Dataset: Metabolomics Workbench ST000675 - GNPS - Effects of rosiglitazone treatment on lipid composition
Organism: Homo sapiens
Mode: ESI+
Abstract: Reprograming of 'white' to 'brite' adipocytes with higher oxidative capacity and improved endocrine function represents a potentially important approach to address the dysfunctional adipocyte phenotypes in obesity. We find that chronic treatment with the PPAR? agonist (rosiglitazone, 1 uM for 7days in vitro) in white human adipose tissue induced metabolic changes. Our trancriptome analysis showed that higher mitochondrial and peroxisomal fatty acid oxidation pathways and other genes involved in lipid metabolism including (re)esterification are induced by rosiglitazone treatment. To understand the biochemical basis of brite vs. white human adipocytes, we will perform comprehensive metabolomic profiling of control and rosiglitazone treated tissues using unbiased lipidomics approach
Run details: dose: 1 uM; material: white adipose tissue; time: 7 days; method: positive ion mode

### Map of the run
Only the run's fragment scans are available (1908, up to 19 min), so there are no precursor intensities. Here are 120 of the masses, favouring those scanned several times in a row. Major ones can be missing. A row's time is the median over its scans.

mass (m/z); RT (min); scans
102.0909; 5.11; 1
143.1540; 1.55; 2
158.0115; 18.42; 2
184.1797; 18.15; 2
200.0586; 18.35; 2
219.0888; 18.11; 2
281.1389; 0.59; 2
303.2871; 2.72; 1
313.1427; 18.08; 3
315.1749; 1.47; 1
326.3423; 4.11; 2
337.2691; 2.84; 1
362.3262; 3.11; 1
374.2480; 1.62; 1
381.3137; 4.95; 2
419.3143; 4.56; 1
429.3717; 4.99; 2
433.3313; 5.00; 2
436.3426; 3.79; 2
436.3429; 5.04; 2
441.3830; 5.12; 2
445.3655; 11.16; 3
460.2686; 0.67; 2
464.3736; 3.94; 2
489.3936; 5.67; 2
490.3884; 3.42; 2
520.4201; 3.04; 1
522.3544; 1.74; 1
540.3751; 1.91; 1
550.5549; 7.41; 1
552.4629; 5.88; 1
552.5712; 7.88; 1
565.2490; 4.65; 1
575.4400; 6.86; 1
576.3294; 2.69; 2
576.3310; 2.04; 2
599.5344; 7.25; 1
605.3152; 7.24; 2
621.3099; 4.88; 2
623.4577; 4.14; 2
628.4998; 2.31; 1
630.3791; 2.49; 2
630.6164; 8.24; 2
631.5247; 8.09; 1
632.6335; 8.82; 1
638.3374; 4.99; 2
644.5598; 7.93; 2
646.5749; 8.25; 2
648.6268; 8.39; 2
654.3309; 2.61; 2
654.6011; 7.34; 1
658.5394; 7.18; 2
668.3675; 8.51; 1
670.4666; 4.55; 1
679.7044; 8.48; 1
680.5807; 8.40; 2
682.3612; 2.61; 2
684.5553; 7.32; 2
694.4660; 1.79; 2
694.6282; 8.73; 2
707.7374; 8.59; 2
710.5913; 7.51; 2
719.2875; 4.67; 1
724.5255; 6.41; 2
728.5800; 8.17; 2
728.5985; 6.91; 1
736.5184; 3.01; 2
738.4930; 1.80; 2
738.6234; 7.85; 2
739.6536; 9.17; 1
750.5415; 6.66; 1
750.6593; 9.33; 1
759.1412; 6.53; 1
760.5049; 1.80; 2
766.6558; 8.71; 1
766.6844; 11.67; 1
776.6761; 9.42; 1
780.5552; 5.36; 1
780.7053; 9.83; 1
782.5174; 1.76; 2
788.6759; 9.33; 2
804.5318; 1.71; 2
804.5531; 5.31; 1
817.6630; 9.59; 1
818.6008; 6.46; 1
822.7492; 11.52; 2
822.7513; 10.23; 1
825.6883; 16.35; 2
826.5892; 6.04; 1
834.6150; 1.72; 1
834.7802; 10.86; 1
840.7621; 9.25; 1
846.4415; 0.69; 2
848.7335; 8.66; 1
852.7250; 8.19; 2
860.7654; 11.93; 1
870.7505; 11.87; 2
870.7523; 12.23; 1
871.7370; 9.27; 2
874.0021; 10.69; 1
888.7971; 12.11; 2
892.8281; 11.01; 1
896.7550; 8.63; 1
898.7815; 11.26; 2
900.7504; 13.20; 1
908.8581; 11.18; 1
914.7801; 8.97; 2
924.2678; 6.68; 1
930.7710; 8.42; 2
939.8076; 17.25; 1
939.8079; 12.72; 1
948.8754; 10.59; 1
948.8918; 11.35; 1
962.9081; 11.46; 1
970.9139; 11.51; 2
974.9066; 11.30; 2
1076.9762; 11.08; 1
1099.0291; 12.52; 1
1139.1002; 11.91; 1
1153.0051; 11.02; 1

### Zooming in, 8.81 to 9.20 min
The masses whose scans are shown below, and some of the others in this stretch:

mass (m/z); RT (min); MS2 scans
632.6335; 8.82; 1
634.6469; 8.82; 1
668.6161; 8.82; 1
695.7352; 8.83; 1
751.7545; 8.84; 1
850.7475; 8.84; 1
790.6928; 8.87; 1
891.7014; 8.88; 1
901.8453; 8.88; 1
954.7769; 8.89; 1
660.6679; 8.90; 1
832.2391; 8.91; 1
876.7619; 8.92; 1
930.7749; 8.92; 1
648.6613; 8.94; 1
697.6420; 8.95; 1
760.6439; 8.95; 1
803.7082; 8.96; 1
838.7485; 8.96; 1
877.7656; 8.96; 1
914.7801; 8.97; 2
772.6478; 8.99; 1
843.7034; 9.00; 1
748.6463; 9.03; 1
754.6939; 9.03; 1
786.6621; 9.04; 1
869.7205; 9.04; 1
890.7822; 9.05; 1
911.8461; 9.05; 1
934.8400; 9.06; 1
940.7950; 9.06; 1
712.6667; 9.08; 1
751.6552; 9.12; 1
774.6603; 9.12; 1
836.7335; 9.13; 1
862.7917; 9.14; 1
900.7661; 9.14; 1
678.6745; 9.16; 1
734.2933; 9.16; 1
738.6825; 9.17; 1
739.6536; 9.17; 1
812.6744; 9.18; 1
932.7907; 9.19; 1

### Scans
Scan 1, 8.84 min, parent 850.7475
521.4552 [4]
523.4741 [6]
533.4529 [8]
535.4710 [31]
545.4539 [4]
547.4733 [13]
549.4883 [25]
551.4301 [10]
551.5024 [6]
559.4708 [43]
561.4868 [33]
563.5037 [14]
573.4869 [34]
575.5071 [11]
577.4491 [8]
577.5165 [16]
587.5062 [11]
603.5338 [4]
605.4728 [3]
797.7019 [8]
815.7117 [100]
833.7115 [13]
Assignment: Tentative composition C52H100NO7+. Estimated probability 0.70.
Peaks: 815.7117 = C52H95O6+ (H2O + NH3 lost); 797.7019 = C52H93O5+ (2 H2O + NH3 lost); 603.5338 = C39H71O4+; 577.5165 = C37H69O4+; 575.5071 = C37H67O4+; 563.5037 = C36H67O4+; 561.4868 = C36H65O4+; 551.5024 = C35H67O4+; 551.4301 = C33H59O6+; 549.4883 = C35H65O4+; 547.4733 = C35H63O4+; 535.4710 = C34H63O4+; 533.4529 = C34H61O4+; 523.4741 = C33H63O4+; 521.4552 = C33H61O4+

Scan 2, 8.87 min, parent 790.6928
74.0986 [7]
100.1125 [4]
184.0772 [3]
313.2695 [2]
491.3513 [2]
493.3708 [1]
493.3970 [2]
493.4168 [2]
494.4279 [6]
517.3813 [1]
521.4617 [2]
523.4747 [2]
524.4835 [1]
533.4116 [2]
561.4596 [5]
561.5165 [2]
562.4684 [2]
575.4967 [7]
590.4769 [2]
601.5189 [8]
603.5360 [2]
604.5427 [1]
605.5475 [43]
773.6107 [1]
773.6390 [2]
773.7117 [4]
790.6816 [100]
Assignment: Tentative composition C49H92NO6+.
Peaks: 605.5475 = C39H73O4+; 603.5360 = C39H71O4+; 601.5189 = C39H69O4+; 590.4769 = C36H64NO5+; 523.4747 = C33H63O4+; 521.4617 = C33H61O4+; 184.0772 = C12H10NO+

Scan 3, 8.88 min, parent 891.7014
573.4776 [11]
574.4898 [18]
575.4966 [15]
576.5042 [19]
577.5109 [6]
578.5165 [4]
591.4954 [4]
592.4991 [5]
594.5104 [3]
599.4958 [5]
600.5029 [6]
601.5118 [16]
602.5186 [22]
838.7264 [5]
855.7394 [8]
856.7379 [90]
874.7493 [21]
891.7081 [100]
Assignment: Tentative composition C55H96NaO7+. This ion alone may not settle the call.

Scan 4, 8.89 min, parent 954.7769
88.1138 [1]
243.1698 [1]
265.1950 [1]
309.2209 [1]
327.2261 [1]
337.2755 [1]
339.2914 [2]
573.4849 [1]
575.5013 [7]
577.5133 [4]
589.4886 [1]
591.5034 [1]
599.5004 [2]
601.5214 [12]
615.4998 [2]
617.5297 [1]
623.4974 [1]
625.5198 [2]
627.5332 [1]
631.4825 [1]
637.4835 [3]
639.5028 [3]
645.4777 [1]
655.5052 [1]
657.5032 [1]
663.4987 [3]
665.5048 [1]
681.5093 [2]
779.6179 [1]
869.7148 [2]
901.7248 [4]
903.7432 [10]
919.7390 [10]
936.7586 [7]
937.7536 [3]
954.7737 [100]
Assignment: Mass differences fit NH3 to 937.7536, H2O + NH3 to 919.7390. By mass alone: 88.1138 C5H14N+. No formula scored well. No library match.

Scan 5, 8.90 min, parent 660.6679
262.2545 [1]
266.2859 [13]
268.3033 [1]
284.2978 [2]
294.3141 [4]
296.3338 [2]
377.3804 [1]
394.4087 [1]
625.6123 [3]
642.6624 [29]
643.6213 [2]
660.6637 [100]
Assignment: The ion is C44H86NO2+.

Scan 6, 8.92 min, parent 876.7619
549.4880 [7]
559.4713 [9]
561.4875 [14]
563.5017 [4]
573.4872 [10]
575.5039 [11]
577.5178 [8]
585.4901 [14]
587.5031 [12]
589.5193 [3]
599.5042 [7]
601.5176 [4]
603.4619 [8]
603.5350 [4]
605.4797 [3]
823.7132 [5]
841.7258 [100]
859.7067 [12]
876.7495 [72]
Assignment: Tentative composition C54H102NO7+.
Peaks: 841.7258 = C54H97O6+ (H2O + NH3 lost); 823.7132 = C54H95O5+ (2 H2O + NH3 lost); 587.5031 = C38H67O4+; 577.5178 = C37H69O4+; 575.5039 = C37H67O4+; 573.4872 = C37H65O4+; 563.5017 = C36H67O4+; 561.4875 = C36H65O4+; 559.4713 = C36H63O4+; 549.4880 = C35H65O4+

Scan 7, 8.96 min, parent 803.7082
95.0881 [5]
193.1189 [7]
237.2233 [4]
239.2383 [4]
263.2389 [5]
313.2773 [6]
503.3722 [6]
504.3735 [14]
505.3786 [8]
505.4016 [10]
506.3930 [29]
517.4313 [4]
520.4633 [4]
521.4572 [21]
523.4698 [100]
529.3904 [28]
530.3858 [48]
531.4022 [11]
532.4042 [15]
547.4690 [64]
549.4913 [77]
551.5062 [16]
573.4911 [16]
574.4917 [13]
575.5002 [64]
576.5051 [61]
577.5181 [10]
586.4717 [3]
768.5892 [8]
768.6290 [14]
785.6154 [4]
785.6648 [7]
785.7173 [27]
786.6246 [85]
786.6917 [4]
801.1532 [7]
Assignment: Ion C51H95O6+, likely [M+H]+ of C51H94O6; structure open. Estimated probability 0.87.
Peaks: 577.5181 = C37H69O4+; 575.5002 = C37H67O4+; 573.4911 = C37H65O4+; 551.5062 = C35H67O4+; 549.4913 = C35H65O4+; 547.4690 = C35H63O4+; 523.4698 = C33H63O4+; 521.4572 = C33H61O4+; 313.2773 = C19H37O3+; 263.2389 = C18H31O+; 239.2383 = C16H31O+; 237.2233 = C16H29O+

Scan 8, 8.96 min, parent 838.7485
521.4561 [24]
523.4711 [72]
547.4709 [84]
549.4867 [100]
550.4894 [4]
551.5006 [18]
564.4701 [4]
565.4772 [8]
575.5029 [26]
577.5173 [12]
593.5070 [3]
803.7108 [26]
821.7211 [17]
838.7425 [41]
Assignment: Ion C51H100NO7+, likely [M+NH4]+ of C51H96O7; structure open. Estimated probability 0.93.
Peaks: 838.7425 = C51H100NO7+ precursor; 821.7211 = C51H97O7+ (NH3 lost); 803.7108 = C51H95O6+ (H2O + NH3 lost); 577.5173 = C37H69O4+; 551.5006 = C35H67O4+; 549.4867 = C35H65O4+; 523.4711 = C33H63O4+; 521.4561 = C33H61O4+

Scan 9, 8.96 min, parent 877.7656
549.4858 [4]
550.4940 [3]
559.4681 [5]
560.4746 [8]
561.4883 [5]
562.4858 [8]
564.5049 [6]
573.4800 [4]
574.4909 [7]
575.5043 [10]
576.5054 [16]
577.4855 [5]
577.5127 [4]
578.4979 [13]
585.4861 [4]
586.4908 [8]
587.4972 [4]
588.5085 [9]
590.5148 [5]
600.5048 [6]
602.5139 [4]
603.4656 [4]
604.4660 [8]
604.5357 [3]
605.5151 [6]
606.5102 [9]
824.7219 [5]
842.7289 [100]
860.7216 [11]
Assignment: Tentative composition C53H101N2O7+. This ion alone may not settle the call. Estimated probability 0.61.
Peaks: 842.7289 = C53H96NO6+ (H2O + NH3 lost); 606.5102 = C37H68NO5+; 602.5139 = C38H68NO4+; 590.5148 = C37H68NO4+; 585.4861 = C33H65N2O6+; 578.4979 = C32H68NO7+; 577.4855 = C36H65O5+; 564.5049 = C35H66NO4+; 562.4858 = C35H64NO4+; 559.4681 = C31H63N2O6+

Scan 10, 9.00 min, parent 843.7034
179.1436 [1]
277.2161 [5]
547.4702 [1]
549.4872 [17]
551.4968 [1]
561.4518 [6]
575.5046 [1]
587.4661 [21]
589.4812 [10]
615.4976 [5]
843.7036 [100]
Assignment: Comes out with scan 8, and the two masses fit one molecule, C51H96O7, as [M+NH4]+ there and [M+Na]+ here. The ion is then C51H96NaO7+.
Peaks: 843.7036 = C51H96NaO7+ precursor; 615.4976 = C37H68NaO5+; 587.4661 = C35H64NaO5+

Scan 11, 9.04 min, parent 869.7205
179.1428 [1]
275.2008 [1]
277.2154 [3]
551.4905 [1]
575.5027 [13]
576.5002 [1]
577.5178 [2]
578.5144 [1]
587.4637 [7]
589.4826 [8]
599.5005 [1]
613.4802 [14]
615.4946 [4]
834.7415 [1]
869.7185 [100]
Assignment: Tentative composition C55H97O7+.
Peaks: 869.7185 = C55H97O7+ precursor; 615.4946 = C39H67O5+; 613.4802 = C39H65O5+; 589.4826 = C37H65O5+; 587.4637 = C37H63O5+; 577.5178 = C37H69O4+; 575.5027 = C37H67O4+; 277.2154 = C18H29O2+; 275.2008 = C18H27O2+; 179.1428 = C12H19O+

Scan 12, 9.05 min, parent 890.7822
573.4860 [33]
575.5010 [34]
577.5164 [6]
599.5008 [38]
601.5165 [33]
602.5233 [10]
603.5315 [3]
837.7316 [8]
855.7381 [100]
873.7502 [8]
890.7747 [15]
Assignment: Tentative composition C55H104NO7+.
Peaks: 890.7747 = C55H104NO7+ precursor; 873.7502 = C55H101O7+ (NH3 lost); 855.7381 = C55H99O6+ (H2O + NH3 lost); 837.7316 = C55H97O5+ (2 H2O + NH3 lost); 601.5165 = C39H69O4+; 577.5164 = C37H69O4+; 575.5010 = C37H67O4+; 573.4860 = C37H65O4+

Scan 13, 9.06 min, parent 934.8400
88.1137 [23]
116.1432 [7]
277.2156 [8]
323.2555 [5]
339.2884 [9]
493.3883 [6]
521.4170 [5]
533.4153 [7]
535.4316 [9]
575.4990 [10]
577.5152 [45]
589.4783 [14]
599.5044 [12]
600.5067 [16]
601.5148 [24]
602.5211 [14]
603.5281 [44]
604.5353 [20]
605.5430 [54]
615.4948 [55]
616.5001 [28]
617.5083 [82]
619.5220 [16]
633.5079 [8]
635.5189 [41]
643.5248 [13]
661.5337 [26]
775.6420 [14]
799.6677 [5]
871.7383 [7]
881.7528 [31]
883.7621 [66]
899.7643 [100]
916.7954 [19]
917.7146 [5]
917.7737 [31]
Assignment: By mass alone: 116.1432 C7H18N+, 88.1137 C5H14N+. No formula scored well. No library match.

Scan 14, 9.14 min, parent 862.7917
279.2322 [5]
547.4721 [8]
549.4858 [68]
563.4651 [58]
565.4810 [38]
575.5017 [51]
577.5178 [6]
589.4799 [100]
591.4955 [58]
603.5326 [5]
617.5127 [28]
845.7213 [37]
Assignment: Tentative composition C54H104NO6+. Estimated probability 0.70.
Peaks: 603.5326 = C39H71O4+; 591.4955 = C37H67O5+; 577.5178 = C37H69O4+; 575.5017 = C37H67O4+; 565.4810 = C35H65O5+; 563.4651 = C35H63O5+; 549.4858 = C35H65O4+; 547.4721 = C35H63O4+; 279.2322 = C18H31O2+

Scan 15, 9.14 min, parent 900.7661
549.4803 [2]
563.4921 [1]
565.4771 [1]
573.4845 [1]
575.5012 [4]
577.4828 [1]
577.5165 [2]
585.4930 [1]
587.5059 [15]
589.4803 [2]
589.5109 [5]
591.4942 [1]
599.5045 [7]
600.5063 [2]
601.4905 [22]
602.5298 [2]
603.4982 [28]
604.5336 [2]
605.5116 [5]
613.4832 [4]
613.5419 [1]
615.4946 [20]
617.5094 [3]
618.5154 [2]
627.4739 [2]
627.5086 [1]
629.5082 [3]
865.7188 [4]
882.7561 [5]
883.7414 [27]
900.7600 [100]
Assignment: Tentative composition C56H102NO7+. Estimated probability 0.89.
Peaks: 900.7600 = C56H102NO7+ precursor; 883.7414 = C56H99O7+ (NH3 lost); 882.7561 = C56H100NO6+ (H2O lost); 618.5154 = C38H68NO5+; 615.4946 = C39H67O5+; 613.4832 = C39H65O5+; 605.5116 = C38H69O5+; 604.5336 = C38H70NO4+; 603.4982 = C38H67O5+; 599.5045 = C39H67O4+; 589.4803 = C37H65O5+; 587.5059 = C38H67O4+; 577.5165 = C37H69O4+; 575.5012 = C37H67O4+; 573.4845 = C37H65O4+

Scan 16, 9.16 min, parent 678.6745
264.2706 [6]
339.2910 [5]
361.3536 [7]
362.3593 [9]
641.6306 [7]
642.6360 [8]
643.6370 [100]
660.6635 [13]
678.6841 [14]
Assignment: A weak lead: Cer 44:1;O2, C44H87NO3, [M+H]+. Estimated probability 0.65.
Peaks: 678.6841 = C44H88NO3+ precursor; 660.6635 = C44H86NO2+ (H2O lost); 643.6370 = C44H83O2+ (H2O + NH3 lost); 339.2910 = C21H39O3+; 264.2706 = C18H34N+

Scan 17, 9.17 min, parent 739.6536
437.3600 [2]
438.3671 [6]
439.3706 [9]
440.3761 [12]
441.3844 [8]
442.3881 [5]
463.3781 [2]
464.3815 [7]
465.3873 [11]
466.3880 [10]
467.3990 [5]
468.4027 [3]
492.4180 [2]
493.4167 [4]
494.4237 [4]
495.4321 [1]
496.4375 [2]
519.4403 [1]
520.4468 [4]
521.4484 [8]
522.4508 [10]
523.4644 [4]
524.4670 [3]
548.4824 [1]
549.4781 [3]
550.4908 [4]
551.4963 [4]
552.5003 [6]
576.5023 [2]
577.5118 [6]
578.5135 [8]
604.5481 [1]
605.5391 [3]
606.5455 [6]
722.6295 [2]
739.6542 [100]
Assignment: Tentative composition C44H87N2O6+. Estimated probability 0.80.
Peaks: 739.6542 = C44H87N2O6+ precursor; 722.6295 = C44H84NO6+ (NH3 lost); 606.5455 = C38H72NO4+; 604.5481 = C35H74NO6+; 578.5135 = C36H68NO4+; 577.5118 = C32H69N2O6+; 552.5003 = C34H66NO4+; 524.4670 = C32H62NO4+; 522.4508 = C32H60NO4+; 519.4403 = C28H59N2O6+; 496.4375 = C30H58NO4+; 494.4237 = C30H56NO4+; 468.4027 = C28H54NO4+; 466.3880 = C28H52NO4+; 465.3873 = C24H53N2O6+; 463.3781 = C24H51N2O6+; 442.3881 = C26H52NO4+; 440.3761 = C26H50NO4+

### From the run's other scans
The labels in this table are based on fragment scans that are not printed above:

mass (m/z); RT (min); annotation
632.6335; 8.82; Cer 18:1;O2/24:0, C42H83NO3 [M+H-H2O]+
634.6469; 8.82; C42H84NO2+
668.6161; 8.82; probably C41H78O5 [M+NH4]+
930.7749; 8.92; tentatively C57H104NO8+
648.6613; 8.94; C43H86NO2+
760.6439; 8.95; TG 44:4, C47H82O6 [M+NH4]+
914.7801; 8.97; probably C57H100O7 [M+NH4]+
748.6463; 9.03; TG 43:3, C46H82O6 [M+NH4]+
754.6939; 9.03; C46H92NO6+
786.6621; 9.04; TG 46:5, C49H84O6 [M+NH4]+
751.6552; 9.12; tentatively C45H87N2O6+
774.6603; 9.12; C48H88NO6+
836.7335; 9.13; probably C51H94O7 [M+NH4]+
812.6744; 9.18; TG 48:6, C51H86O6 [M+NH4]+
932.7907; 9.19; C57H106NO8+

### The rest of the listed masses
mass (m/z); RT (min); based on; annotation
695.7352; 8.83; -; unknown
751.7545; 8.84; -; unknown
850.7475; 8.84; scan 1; tentatively C52H100NO7+
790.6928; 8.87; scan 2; tentatively C49H92NO6+
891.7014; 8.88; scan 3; tentatively C55H96NaO7+
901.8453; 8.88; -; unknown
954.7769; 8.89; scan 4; unknown
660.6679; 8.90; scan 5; probably C44H86NO2+
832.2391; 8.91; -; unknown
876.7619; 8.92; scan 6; tentatively C54H102NO7+
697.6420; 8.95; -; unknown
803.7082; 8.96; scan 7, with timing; probably [M+H-H2O]+ of the molecule that gives 838.7485 (C51H96O7)
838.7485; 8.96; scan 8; probably C51H96O7 [M+NH4]+
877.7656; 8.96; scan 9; tentatively C53H101N2O7+
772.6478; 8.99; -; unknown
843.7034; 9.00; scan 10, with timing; probably [M+Na]+ of the molecule that gives 838.7485 (C51H96O7)
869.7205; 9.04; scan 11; tentatively C55H97O7+
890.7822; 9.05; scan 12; tentatively C55H104NO7+
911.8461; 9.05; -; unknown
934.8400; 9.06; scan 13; unknown
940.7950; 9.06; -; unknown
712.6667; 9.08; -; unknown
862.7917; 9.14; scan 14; tentatively C54H104NO6+
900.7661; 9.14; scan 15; tentatively C56H102NO7+
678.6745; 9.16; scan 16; tentatively Cer 44:1;O2, C44H87NO3 [M+H]+
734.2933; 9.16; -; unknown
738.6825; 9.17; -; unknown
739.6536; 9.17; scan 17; tentatively C44H87N2O6+

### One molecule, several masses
- At 8.96 min, 3 masses probably come from one molecule, C51H96O7: 838.7485 [M+NH4]+, 843.7034 [M+Na]+ and 803.7082 [M+H-H2O]+.